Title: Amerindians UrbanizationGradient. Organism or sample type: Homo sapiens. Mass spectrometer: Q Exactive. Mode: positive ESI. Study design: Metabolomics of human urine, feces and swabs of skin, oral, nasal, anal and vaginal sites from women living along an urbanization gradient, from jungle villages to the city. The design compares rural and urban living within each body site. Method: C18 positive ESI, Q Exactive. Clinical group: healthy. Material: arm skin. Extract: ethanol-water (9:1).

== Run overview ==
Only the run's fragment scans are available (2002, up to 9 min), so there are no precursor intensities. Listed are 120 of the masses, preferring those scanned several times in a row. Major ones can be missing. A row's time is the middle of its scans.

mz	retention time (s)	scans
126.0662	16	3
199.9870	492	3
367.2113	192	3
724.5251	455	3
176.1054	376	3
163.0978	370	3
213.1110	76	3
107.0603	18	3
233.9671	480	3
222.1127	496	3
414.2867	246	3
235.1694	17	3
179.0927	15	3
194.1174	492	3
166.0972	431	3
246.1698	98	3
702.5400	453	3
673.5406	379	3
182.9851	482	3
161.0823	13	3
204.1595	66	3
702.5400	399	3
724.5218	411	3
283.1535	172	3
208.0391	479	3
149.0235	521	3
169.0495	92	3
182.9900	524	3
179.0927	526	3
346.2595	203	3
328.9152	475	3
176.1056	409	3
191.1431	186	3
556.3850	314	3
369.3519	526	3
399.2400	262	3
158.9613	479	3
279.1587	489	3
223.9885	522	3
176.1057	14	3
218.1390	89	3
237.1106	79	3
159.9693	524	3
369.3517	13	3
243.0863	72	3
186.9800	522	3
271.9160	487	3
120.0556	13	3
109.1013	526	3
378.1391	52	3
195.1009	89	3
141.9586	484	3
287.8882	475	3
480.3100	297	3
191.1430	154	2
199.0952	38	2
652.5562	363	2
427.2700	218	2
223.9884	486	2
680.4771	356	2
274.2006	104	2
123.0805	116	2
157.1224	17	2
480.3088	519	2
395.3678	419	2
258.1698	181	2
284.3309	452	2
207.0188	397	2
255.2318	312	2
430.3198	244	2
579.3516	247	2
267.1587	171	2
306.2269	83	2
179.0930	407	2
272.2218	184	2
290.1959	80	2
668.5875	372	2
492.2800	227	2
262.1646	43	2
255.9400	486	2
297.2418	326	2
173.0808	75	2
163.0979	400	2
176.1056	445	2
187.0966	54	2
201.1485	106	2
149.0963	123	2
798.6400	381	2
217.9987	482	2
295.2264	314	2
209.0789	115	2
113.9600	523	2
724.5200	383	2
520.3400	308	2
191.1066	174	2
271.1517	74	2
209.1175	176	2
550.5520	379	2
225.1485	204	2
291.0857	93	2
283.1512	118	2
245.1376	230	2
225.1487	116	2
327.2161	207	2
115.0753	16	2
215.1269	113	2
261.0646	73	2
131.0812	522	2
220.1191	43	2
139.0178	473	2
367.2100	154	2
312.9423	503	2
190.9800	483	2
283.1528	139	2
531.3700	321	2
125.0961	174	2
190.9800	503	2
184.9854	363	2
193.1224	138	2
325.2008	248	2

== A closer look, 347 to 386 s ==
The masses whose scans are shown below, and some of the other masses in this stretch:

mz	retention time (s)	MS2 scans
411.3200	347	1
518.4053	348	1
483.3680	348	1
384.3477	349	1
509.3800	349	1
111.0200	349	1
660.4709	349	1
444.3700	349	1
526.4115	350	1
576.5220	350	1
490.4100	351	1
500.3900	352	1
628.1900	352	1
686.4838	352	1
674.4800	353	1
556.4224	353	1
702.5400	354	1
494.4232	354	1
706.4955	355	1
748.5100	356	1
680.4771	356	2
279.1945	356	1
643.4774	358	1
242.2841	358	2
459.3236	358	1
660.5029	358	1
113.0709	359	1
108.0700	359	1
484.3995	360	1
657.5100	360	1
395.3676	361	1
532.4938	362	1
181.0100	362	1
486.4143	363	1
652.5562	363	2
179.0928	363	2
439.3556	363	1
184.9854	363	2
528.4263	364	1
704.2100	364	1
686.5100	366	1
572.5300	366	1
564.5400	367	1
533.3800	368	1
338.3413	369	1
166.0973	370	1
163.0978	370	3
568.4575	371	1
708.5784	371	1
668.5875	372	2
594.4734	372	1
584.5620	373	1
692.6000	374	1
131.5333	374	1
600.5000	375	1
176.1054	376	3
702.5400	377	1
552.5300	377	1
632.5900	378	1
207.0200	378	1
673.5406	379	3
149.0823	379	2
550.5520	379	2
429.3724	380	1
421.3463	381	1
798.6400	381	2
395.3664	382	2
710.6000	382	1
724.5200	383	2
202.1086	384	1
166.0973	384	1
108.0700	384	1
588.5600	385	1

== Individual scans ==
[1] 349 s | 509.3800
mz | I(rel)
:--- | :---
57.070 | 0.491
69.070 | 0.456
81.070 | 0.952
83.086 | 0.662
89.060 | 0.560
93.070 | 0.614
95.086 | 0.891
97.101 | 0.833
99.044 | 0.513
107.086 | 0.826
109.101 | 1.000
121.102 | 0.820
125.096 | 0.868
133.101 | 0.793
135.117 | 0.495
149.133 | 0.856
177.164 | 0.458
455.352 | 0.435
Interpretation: Small ions: 149.133 C11H17+, 135.117 C10H15+, 109.101 C8H13+, 107.086 C8H11+, 97.101 C7H13+, 95.086 C7H11+, 93.070 C7H9+, 89.060 C4H9O2+, 83.086 C6H11+, 81.070 C6H9+, 69.070 C5H9+, 57.070 C4H9+. Often a marker: 89.060 (polyethylene glycol unit); isomers are possible. Formula candidates: C28H54NaO6+, score 0.10. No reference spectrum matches.

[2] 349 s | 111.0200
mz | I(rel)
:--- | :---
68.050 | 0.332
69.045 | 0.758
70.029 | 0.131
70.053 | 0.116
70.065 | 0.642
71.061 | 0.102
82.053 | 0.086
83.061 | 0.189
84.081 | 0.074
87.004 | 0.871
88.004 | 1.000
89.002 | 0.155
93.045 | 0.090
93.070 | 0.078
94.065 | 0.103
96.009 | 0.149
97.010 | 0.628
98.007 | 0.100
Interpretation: No formula scored well. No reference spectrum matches.

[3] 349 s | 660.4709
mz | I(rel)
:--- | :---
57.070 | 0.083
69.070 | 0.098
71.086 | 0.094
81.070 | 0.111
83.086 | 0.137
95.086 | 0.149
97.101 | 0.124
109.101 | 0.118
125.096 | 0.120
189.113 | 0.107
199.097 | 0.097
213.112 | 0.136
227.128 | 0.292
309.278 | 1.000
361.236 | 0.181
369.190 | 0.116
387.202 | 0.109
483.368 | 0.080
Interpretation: Ion formula probably C35H66NO10+.
Assigned peaks:
m/z 57.070 C4H9+
m/z 69.070 C5H9+
m/z 71.086 C5H11+
m/z 81.070 C6H9+
m/z 83.086 C6H11+
m/z 95.086 C7H11+
m/z 97.101 C7H13+
m/z 109.101 C8H13+
m/z 189.113 C9H17O4+
m/z 199.097 C10H15O4+
m/z 213.112 C11H17O4+
m/z 227.128 C12H19O4+
m/z 309.278 C20H37O2+
m/z 387.202 C19H31O8+
m/z 483.368 C28H51O6+

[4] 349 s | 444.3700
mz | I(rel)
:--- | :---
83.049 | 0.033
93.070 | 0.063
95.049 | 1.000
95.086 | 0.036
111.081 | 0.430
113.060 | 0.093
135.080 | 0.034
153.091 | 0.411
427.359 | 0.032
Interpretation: Ion formula probably C25H50NO5+.
Assigned peaks:
m/z 93.070 C7H9+
m/z 95.049 C6H7O+
m/z 111.081 C7H11O+
m/z 113.060 C6H9O2+
m/z 153.091 C9H13O2+

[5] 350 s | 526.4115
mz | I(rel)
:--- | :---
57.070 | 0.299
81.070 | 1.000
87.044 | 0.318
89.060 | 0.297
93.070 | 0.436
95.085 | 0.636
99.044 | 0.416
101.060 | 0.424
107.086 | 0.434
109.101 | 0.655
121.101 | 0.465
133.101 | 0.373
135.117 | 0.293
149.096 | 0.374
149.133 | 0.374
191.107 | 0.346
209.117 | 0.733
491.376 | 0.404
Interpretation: Ion C30H56NO6+, likely [M+NH4]+ of C30H52O6; structure open.
Assigned peaks:
m/z 57.070 C4H9+
m/z 81.070 C6H9+
m/z 87.044 C4H7O2+
m/z 93.070 C7H9+
m/z 95.085 C7H11+
m/z 99.044 C5H7O2+
m/z 101.060 C5H9O2+
m/z 107.086 C8H11+
m/z 109.101 C8H13+
m/z 135.117 C10H15+
m/z 149.096 C10H13O+
m/z 149.133 C11H17+
m/z 191.107 C12H15O2+
m/z 209.117 C12H17O3+
m/z 491.376 C30H51O5+ loss of H2O + NH3

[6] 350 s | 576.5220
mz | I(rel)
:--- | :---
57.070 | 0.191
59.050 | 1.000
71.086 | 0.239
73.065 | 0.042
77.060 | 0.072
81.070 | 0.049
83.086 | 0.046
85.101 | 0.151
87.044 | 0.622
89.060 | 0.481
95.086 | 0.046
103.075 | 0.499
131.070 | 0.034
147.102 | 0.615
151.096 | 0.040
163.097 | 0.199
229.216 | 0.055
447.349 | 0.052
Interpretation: Formula candidates: C33H70NO6+, score 0.50. Top candidate: [M+NH4]+ of C33H66O6. Under C33H70NO6+: fragments: 229.216 C14H29O2+, 163.097 C7H15O4+, 147.102 C7H15O3+, 103.075 C5H11O2+, 95.086 C7H11+, 87.044 C4H7O2+, 85.101 C6H13+, 83.086 C6H11+, 81.070 C6H9+, 77.060 C3H9O2+, 73.065 C4H9O+, 71.086 C5H11+, 59.050 C3H7O+, 57.070 C4H9+. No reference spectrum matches.

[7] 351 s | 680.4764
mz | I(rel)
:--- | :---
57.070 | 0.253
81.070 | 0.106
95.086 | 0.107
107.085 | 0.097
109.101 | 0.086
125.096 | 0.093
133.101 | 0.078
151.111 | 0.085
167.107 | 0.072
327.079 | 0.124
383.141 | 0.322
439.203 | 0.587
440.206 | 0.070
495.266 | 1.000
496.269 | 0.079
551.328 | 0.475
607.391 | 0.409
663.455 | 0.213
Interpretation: Likely Tris(2,4-di-tert-butylphenyl)phosphate, CC(C)(C)c1ccc(OP(=O)(Oc2ccc(C(C)(C)C)cc2C(C)(C)C)Oc2ccc(C(C)(C)C)cc2C(C)(C)C)c(C(C)(C)C)c1 (C42H63O4P, [M+NH4]+).
Possible structures for C42H63O4P [M+NH4]+ (probability):
Tris(2,4-di-tert-butylphenyl)phosphate, CC(C)(C)c1ccc(OP(=O)(Oc2ccc(C(C)(C)C)cc2C(C)(C)C)Oc2ccc(C(C)(C)C)cc2C(C)(C)C)c(C(C)(C)C)c1 81%
not listed 19%
Assigned peaks:
m/z 57.070 C4H9+ from *C(C)(C)C
m/z 81.070 C6H9+
m/z 95.086 C7H11+
m/z 107.085 C8H11+
m/z 109.101 C8H13+
m/z 151.111 C10H15O+
m/z 383.141 C22H24O4P+
m/z 439.203 C26H32O4P+
m/z 495.266 C30H40O4P+
m/z 551.328 C34H48O4P+
m/z 607.391 C38H56O4P+ loss of C4H11N
m/z 663.455 C42H64O4P+ loss of NH3

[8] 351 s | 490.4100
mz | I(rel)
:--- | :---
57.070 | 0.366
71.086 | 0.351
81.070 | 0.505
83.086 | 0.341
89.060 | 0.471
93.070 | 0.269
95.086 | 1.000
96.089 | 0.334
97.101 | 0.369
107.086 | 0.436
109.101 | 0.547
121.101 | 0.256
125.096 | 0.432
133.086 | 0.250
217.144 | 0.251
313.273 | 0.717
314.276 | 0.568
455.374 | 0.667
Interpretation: Ion formula probably C27H56NO6+.
Assigned peaks:
m/z 57.070 C4H9+
m/z 71.086 C5H11+
m/z 81.070 C6H9+
m/z 83.086 C6H11+
m/z 93.070 C7H9+
m/z 95.086 C7H11+
m/z 97.101 C7H13+
m/z 107.086 C8H11+
m/z 109.101 C8H13+
m/z 217.144 C11H21O4+
m/z 313.273 C19H37O3+
m/z 455.374 C27H51O5+ loss of H2O + NH3

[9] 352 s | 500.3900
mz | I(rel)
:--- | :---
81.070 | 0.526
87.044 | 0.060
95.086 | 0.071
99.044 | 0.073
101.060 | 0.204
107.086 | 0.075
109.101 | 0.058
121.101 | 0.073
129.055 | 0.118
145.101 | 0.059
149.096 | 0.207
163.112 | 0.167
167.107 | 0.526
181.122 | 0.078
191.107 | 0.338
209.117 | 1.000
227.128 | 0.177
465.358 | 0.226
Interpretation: Small ions: 163.112 C11H15O+, 149.096 C10H13O+, 145.101 C11H13+, 109.101 C8H13+, 107.086 C8H11+, 95.086 C7H11+, 87.044 C4H7O2+, 81.070 C6H9+. No formula scored well. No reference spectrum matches.

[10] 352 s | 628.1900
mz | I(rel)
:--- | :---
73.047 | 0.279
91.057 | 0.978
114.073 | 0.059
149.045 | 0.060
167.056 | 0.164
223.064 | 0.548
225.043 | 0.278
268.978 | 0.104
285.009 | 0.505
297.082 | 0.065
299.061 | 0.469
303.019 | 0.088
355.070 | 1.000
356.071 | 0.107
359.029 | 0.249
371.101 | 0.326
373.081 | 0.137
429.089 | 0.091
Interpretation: Likely siloxane background ion.

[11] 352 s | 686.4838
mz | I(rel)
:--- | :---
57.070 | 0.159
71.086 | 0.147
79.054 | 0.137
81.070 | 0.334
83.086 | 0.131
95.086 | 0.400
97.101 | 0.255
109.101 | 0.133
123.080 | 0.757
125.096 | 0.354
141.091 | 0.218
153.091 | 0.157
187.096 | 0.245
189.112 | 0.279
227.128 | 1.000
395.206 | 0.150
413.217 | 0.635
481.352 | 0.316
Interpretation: Ion formula probably C37H68NO10+.
Assigned peaks:
m/z 57.070 C4H9+
m/z 71.086 C5H11+
m/z 79.054 C6H7+
m/z 81.070 C6H9+
m/z 83.086 C6H11+
m/z 95.086 C7H11+
m/z 97.101 C7H13+
m/z 109.101 C8H13+
m/z 141.091 C8H13O2+
m/z 153.091 C9H13O2+
m/z 187.096 C9H15O4+
m/z 189.112 C9H17O4+
m/z 227.128 C12H19O4+
m/z 413.217 C21H33O8+
m/z 481.352 C28H49O6+

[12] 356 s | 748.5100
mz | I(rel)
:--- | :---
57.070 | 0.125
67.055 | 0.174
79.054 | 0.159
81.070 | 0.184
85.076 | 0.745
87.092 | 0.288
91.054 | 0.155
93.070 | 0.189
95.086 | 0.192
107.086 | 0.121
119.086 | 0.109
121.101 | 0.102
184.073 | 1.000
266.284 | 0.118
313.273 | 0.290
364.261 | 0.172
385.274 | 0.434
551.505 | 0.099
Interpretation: Small ions: 119.086 C9H11+, 107.086 C8H11+, 95.086 C7H11+, 93.070 C7H9+, 91.054 C7H7+, 87.092 C4H11N2+, 85.076 C4H9N2+, 81.070 C6H9+, 79.054 C6H7+, 67.055 C5H7+, 57.070 C4H9+. Often a marker: 91.054 (benzyl or tropylium); isomers are possible. No formula scored well. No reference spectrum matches.

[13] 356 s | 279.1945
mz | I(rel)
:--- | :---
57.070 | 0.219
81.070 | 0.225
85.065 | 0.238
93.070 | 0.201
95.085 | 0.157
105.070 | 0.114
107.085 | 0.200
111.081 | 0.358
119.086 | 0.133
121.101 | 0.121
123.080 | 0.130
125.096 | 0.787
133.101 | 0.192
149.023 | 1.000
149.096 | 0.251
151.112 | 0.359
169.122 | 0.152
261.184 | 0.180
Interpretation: Ion formula C17H27O3+; adduct and structure open.
Assigned peaks:
m/z 57.070 C4H9+
m/z 81.070 C6H9+
m/z 85.065 C5H9O+
m/z 93.070 C7H9+
m/z 95.085 C7H11+
m/z 105.070 C8H9+
m/z 107.085 C8H11+
m/z 111.081 C7H11O+
m/z 119.086 C9H11+
m/z 149.096 C10H13O+
m/z 151.112 C10H15O+
m/z 169.122 C10H17O2+
m/z 261.184 C17H25O2+ loss of H2O

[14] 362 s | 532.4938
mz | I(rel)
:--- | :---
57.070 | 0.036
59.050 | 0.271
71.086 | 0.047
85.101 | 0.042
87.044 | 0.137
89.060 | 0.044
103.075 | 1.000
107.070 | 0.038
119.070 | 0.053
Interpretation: Formula C31H62O5 ([M+NH4]+), rings plus double bonds: 1. No structure assigned.
Assigned peaks:
m/z 59.050 C3H7O+
m/z 71.086 C5H11+
m/z 85.101 C6H13+
m/z 87.044 C4H7O2+
m/z 103.075 C5H11O2+
m/z 119.070 C5H11O3+

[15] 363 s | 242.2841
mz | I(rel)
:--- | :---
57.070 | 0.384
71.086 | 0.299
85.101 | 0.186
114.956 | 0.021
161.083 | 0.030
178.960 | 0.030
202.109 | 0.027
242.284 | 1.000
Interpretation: Ion formula C16H36N+; adduct and structure open. Likely class: Organonitrogen compounds.
Assigned peaks:
m/z 57.070 C4H9+
m/z 71.086 C5H11+
m/z 85.101 C6H13+
m/z 242.284 C16H36N+ precursor

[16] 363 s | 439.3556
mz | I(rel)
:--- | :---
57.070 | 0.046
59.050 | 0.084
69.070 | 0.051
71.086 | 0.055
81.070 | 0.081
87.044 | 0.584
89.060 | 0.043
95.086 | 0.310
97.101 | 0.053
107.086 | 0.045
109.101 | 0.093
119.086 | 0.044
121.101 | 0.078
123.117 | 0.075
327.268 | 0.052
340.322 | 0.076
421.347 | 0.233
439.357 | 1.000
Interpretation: Ion formula C30H47O2+; adduct and structure open.
Assigned peaks:
m/z 57.070 C4H9+
m/z 59.050 C3H7O+
m/z 69.070 C5H9+
m/z 71.086 C5H11+
m/z 81.070 C6H9+
m/z 87.044 C4H7O2+
m/z 95.086 C7H11+
m/z 97.101 C7H13+
m/z 107.086 C8H11+
m/z 109.101 C8H13+
m/z 119.086 C9H11+
m/z 123.117 C9H15+
m/z 327.268 C23H35O+
m/z 421.347 C30H45O+ loss of H2O
m/z 439.357 C30H47O2+ precursor

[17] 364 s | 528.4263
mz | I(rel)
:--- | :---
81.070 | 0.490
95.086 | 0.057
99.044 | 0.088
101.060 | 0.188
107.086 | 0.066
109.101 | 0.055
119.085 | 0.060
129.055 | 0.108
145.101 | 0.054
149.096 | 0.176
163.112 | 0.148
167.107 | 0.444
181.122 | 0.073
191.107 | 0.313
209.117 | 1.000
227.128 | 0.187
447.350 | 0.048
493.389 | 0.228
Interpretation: Ion C30H58NO6+, likely [M+NH4]+ of C30H54O6; structure open.
Assigned peaks:
m/z 81.070 C6H9+
m/z 95.086 C7H11+
m/z 99.044 C5H7O2+
m/z 101.060 C5H9O2+
m/z 107.086 C8H11+
m/z 109.101 C8H13+
m/z 119.085 C9H11+
m/z 129.055 C6H9O3+
m/z 145.101 C11H13+
m/z 149.096 C10H13O+
m/z 163.112 C11H15O+
m/z 167.107 C10H15O2+
m/z 181.122 C11H17O2+
m/z 191.107 C12H15O2+
m/z 209.117 C12H17O3+
m/z 227.128 C12H19O4+
m/z 447.350 C28H47O4+
m/z 493.389 C30H53O5+ loss of H2O + NH3

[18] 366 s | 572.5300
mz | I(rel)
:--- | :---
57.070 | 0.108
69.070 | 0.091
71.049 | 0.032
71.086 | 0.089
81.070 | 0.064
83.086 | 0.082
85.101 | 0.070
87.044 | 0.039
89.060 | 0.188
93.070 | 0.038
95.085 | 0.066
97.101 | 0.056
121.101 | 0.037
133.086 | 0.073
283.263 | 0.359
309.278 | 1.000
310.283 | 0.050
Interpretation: Small ions: 97.101 C7H13+, 95.085 C7H11+, 89.060 C4H9O2+, 85.101 C6H13+, 83.086 C6H11+, 81.070 C6H9+, 71.086 C5H11+, 69.070 C5H9+, 57.070 C4H9+. Often a marker: 89.060 (polyethylene glycol unit); isomers are possible. No formula scored well. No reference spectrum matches.

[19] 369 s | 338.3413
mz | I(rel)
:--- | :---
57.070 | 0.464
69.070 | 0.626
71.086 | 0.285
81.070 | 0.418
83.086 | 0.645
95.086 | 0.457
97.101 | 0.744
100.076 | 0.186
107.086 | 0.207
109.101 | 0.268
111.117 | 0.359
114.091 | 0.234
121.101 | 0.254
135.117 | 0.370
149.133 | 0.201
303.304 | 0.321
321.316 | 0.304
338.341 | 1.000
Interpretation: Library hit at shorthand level: FA 22:1 amide | C22H43NO | [M+H]+.
Assigned peaks:
m/z 57.070 C4H9+
m/z 69.070 C5H9+
m/z 71.086 C5H11+
m/z 81.070 C6H9+
m/z 83.086 C6H11+
m/z 95.086 C7H11+
m/z 97.101 C7H13+
m/z 100.076 C5H10NO+
m/z 107.086 C8H11+
m/z 109.101 C8H13+
m/z 111.117 C8H15+
m/z 114.091 C6H12NO+
m/z 135.117 C10H15+
m/z 149.133 C11H17+
m/z 303.304 C22H39+ loss of H2O + NH3
m/z 321.316 C22H41O+ loss of NH3
m/z 338.341 C22H44NO+ precursor

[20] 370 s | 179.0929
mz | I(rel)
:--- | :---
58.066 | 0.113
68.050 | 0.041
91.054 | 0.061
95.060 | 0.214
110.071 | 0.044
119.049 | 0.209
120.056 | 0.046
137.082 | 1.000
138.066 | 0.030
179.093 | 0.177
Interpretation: Ion formula C8H11N4O+; adduct and structure open.
Assigned peaks:
m/z 58.066 C3H8N+
m/z 68.050 C4H6N+
m/z 95.060 C5H7N2+ loss of C3H4N2O
m/z 110.071 C5H8N3+ loss of C3H3NO
m/z 120.056 C6H6N3+ loss of C2H5NO
m/z 137.082 C6H9N4+ loss of C2H2O
m/z 179.093 C8H11N4O+ precursor

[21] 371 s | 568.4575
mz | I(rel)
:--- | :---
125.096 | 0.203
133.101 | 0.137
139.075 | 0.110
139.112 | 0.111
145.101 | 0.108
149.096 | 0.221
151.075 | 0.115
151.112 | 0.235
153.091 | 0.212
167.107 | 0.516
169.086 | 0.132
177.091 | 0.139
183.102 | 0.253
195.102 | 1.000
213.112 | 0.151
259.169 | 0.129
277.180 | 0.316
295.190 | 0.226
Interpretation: Ion C33H62NO6+, likely [M+NH4]+ of C33H58O6; structure open.
Assigned peaks:
m/z 139.075 C8H11O2+
m/z 139.112 C9H15O+
m/z 145.101 C11H13+
m/z 149.096 C10H13O+
m/z 151.075 C9H11O2+
m/z 151.112 C10H15O+
m/z 153.091 C9H13O2+
m/z 167.107 C10H15O2+
m/z 169.086 C9H13O3+
m/z 177.091 C11H13O2+
m/z 183.102 C10H15O3+
m/z 195.102 C11H15O3+
m/z 213.112 C11H17O4+
m/z 259.169 C17H23O2+
m/z 277.180 C17H25O3+
m/z 295.190 C17H27O4+

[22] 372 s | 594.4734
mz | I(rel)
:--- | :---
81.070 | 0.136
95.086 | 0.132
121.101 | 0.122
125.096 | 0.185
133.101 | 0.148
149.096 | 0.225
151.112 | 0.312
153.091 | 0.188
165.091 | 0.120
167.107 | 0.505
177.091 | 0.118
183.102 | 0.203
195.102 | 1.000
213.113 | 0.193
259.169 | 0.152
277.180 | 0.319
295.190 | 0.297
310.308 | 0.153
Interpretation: Ion C35H64NO6+, likely [M+NH4]+ of C35H60O6; structure open.
Assigned peaks:
m/z 81.070 C6H9+
m/z 95.086 C7H11+
m/z 149.096 C10H13O+
m/z 151.112 C10H15O+
m/z 153.091 C9H13O2+
m/z 165.091 C10H13O2+
m/z 167.107 C10H15O2+
m/z 177.091 C11H13O2+
m/z 183.102 C10H15O3+
m/z 195.102 C11H15O3+
m/z 213.113 C11H17O4+
m/z 259.169 C17H23O2+
m/z 277.180 C17H25O3+
m/z 295.190 C17H27O4+

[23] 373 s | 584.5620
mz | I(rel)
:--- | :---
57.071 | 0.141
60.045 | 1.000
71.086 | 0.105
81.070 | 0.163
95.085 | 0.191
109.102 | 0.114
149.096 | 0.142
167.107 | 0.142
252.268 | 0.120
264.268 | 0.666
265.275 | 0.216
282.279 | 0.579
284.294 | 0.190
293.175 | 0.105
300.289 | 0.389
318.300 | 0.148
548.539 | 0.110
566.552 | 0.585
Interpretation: Ion C36H74NO4+, likely [M+H]+ of C36H73NO4; structure open.
Assigned peaks:
m/z 57.071 C4H9+
m/z 60.045 C2H6NO+
m/z 71.086 C5H11+
m/z 81.070 C6H9+
m/z 95.085 C7H11+
m/z 109.102 C8H13+
m/z 149.096 C10H13O+
m/z 167.107 C10H15O2+
m/z 252.268 C17H34N+
m/z 264.268 C18H34N+
m/z 282.279 C18H36NO+
m/z 284.294 C18H38NO+
m/z 300.289 C18H38NO2+
m/z 318.300 C18H40NO3+
m/z 548.539 C36H70NO2+ loss of 2 H2O
m/z 566.552 C36H72NO3+ loss of H2O

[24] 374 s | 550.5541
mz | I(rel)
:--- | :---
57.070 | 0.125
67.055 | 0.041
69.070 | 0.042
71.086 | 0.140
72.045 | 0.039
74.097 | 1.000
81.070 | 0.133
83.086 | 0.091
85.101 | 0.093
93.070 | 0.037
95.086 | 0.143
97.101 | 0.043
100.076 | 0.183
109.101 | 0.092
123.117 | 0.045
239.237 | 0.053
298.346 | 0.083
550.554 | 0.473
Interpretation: Ion formula C36H72NO2+; adduct and structure open.
Assigned peaks:
m/z 57.070 C4H9+
m/z 67.055 C5H7+
m/z 69.070 C5H9+
m/z 71.086 C5H11+
m/z 74.097 C4H12N+
m/z 81.070 C6H9+
m/z 83.086 C6H11+
m/z 85.101 C6H13+
m/z 95.086 C7H11+
m/z 97.101 C7H13+
m/z 100.076 C5H10NO+
m/z 109.101 C8H13+
m/z 123.117 C9H15+
m/z 239.237 C16H31O+
m/z 298.346 C20H44N+
m/z 550.554 C36H72NO2+ precursor

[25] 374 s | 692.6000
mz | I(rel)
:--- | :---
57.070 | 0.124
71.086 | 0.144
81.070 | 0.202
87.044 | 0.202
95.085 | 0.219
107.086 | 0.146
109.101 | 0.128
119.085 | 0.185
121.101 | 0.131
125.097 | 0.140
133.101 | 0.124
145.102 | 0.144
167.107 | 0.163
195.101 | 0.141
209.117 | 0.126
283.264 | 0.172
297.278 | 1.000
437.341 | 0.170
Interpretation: Formula candidates: C46H78NO3+, score 0.61; C39H82NO8+, score 0.20. Top candidate: [M+NH4]+ of C46H74O3. Under C46H78NO3+: peaks explained: 437.341 C30H45O2+, 297.278 C19H37O2+, 283.264 C18H35O2+, 209.117 C12H17O3+, 195.101 C11H15O3+, 167.107 C10H15O2+, 145.102 C11H13+, 119.085 C9H11+, 109.101 C8H13+, 107.086 C8H11+, 95.085 C7H11+, 87.044 C4H7O2+, 81.070 C6H9+, 71.086 C5H11+, 57.070 C4H9+. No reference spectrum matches.

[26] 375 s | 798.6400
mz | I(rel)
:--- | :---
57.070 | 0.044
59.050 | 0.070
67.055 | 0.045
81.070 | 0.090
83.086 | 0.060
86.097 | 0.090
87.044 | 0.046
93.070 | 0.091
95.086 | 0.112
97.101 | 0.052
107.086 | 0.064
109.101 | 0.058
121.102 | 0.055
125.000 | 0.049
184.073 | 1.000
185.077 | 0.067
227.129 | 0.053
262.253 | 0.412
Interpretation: ether phosphatidylcholine; PC O-38:3; C46H88NO7P; [M+H]+. Only the total of carbons and double bonds is known.
Assigned peaks:
m/z 57.070 C4H9+
m/z 59.050 C3H7O+
m/z 67.055 C5H7+
m/z 81.070 C6H9+
m/z 83.086 C6H11+
m/z 86.097 C5H12N+
m/z 87.044 C4H7O2+
m/z 93.070 C7H9+
m/z 95.086 C7H11+
m/z 97.101 C7H13+
m/z 107.086 C8H11+
m/z 109.101 C8H13+
m/z 125.000 C2H6O4P+
m/z 184.073 C5H15NO4P+
m/z 227.129 C12H19O4+
m/z 262.253 C18H32N+

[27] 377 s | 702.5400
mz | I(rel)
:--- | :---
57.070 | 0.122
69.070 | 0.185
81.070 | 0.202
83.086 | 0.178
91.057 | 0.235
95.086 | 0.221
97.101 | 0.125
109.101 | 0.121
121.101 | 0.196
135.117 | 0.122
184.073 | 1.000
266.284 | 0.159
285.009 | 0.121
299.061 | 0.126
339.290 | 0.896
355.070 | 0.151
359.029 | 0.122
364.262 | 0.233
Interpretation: Ion formula C39H77NO7P+; adduct and structure open.
Assigned peaks:
m/z 57.070 C4H9+
m/z 69.070 C5H9+
m/z 81.070 C6H9+
m/z 83.086 C6H11+
m/z 95.086 C7H11+
m/z 97.101 C7H13+
m/z 109.101 C8H13+
m/z 135.117 C10H15+
m/z 184.073 C5H15NO4P+
m/z 266.284 C18H36N+
m/z 339.290 C21H39O3+
m/z 364.262 C18H39NO4P+

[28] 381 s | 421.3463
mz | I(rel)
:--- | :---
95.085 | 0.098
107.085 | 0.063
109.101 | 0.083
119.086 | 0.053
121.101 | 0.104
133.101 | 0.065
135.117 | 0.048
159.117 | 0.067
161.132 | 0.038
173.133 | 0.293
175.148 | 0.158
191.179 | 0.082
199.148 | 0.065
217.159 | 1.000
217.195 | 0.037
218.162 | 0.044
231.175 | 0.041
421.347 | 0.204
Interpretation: Ion formula C30H45O+; adduct and structure open.
Assigned peaks:
m/z 95.085 C7H11+
m/z 107.085 C8H11+
m/z 109.101 C8H13+
m/z 119.086 C9H11+
m/z 135.117 C10H15+
m/z 159.117 C12H15+
m/z 173.133 C13H17+
m/z 175.148 C13H19+
m/z 191.179 C14H23+
m/z 199.148 C15H19+
m/z 217.159 C15H21O+
m/z 231.175 C16H23O+
m/z 421.347 C30H45O+ precursor

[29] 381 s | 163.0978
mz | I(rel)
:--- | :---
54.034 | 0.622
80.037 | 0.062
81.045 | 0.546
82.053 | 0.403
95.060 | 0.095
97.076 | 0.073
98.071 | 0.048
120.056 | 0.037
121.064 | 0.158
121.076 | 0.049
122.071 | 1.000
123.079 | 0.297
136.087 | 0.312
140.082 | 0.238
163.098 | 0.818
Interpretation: Ion formula C8H11N4+; adduct and structure open.
Assigned peaks:
m/z 54.034 C3H4N+
m/z 81.045 C4H5N2+ loss of C4H6N2
m/z 95.060 C5H7N2+ loss of C3H4N2
m/z 97.076 C5H9N2+ loss of C3H2N2
m/z 98.071 C4H8N3+ loss of C4H3N
m/z 121.064 C6H7N3+•
m/z 121.076 C7H9N2+ loss of CH2N2
m/z 122.071 C6H8N3+ loss of C2H3N
m/z 136.087 C7H10N3+ loss of HCN
m/z 163.098 C8H11N4+ precursor

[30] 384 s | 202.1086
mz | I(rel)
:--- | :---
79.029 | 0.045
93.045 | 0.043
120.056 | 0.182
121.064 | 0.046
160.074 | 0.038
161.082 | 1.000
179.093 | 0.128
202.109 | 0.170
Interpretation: Ion formula C10H12N5+; adduct and structure open.
Assigned peaks:
m/z 79.029 C4H3N2+
m/z 93.045 C5H5N2+
m/z 120.056 C6H6N3+ loss of C4H6N2
m/z 161.082 C8H9N4+ loss of C2H3N
m/z 202.109 C10H12N5+ precursor

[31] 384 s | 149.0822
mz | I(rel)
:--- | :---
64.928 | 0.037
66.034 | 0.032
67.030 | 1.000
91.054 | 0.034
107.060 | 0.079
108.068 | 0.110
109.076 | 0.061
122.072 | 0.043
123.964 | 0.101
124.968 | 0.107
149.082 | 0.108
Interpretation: Ion formula C7H9N4+; adduct and structure open.
Assigned peaks:
m/z 67.030 C3H3N2+ loss of C4H6N2
m/z 107.060 C6H7N2+ loss of CH2N2
m/z 108.068 C6H8N2+•
m/z 109.076 C6H9N2+ loss of CN2
m/z 122.072 C6H8N3+ loss of HCN
m/z 149.082 C7H9N4+ precursor

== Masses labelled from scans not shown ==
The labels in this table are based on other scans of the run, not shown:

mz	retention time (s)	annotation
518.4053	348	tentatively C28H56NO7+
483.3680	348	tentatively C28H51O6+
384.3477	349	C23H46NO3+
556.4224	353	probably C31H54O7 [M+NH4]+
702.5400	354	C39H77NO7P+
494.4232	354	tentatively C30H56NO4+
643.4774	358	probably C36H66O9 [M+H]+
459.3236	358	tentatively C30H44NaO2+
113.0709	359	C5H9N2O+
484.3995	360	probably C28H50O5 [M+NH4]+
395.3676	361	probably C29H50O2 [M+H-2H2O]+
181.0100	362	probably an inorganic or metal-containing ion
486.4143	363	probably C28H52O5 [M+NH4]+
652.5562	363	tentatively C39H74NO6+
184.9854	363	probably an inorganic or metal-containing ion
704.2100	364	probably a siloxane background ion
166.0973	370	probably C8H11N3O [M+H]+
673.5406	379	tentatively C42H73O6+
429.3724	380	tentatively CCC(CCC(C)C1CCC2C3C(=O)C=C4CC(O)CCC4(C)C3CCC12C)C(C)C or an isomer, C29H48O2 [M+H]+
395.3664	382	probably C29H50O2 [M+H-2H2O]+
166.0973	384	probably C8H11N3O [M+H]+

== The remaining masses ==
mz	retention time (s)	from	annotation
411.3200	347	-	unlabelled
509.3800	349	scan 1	unlabelled
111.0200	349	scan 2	unlabelled
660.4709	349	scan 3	tentatively C35H66NO10+
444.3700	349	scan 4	tentatively C25H50NO5+
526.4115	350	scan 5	probably C30H52O6 [M+NH4]+
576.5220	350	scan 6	unlabelled
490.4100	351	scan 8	tentatively C27H56NO6+
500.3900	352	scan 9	unlabelled
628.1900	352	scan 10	probably a siloxane background ion
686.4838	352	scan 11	tentatively C37H68NO10+
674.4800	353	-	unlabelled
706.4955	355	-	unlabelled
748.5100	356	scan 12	unlabelled
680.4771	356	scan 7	likely Tris(2,4-di-tert-butylphenyl)phosphate, C42H63O4P [M+NH4]+, usually a lab contaminant
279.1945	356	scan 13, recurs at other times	C17H27O3+ (perhaps background, or a peak's tail)
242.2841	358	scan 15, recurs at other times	C16H36N+ (perhaps background, or a peak's tail)
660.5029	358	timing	probably [M+NH4]+ of the molecule that gives 643.4774 (C36H66O9)
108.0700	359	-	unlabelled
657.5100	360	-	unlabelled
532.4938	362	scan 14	probably C31H62O5 [M+NH4]+
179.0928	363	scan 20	C8H11N4O+
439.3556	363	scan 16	C30H47O2+
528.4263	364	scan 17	probably C30H54O6 [M+NH4]+
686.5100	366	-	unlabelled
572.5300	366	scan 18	unlabelled
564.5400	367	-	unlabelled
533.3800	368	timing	probably [M+Na]+ of the molecule that gives 528.4263 (C30H54O6)
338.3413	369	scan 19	putatively FA 22:1 amide, C22H43NO [M+H]+, usually a lab contaminant
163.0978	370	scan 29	C8H11N4+
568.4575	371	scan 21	probably C33H58O6 [M+NH4]+
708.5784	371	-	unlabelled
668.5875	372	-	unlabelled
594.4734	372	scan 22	probably C35H60O6 [M+NH4]+
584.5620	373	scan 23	probably C36H73NO4 [M+H]+
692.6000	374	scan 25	unlabelled
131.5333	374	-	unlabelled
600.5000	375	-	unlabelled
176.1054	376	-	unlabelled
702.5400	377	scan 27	C39H77NO7P+
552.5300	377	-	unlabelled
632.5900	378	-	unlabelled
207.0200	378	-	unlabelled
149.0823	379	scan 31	C7H9N4+
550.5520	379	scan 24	C36H72NO2+
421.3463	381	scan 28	C30H45O+
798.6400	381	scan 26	PC O-38:3, C46H88NO7P [M+H]+
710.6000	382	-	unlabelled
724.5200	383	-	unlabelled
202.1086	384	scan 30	C10H12N5+
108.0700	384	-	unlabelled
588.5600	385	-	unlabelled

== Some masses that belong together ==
- At 358 s, 2 masses probably come from one molecule, C36H66O9: 643.4774 [M+H]+ and 660.5029 [M+NH4]+.
- At 364 s, 2 masses probably come from one molecule, C30H54O6: 528.4263 [M+NH4]+ and 533.3800 [M+Na]+.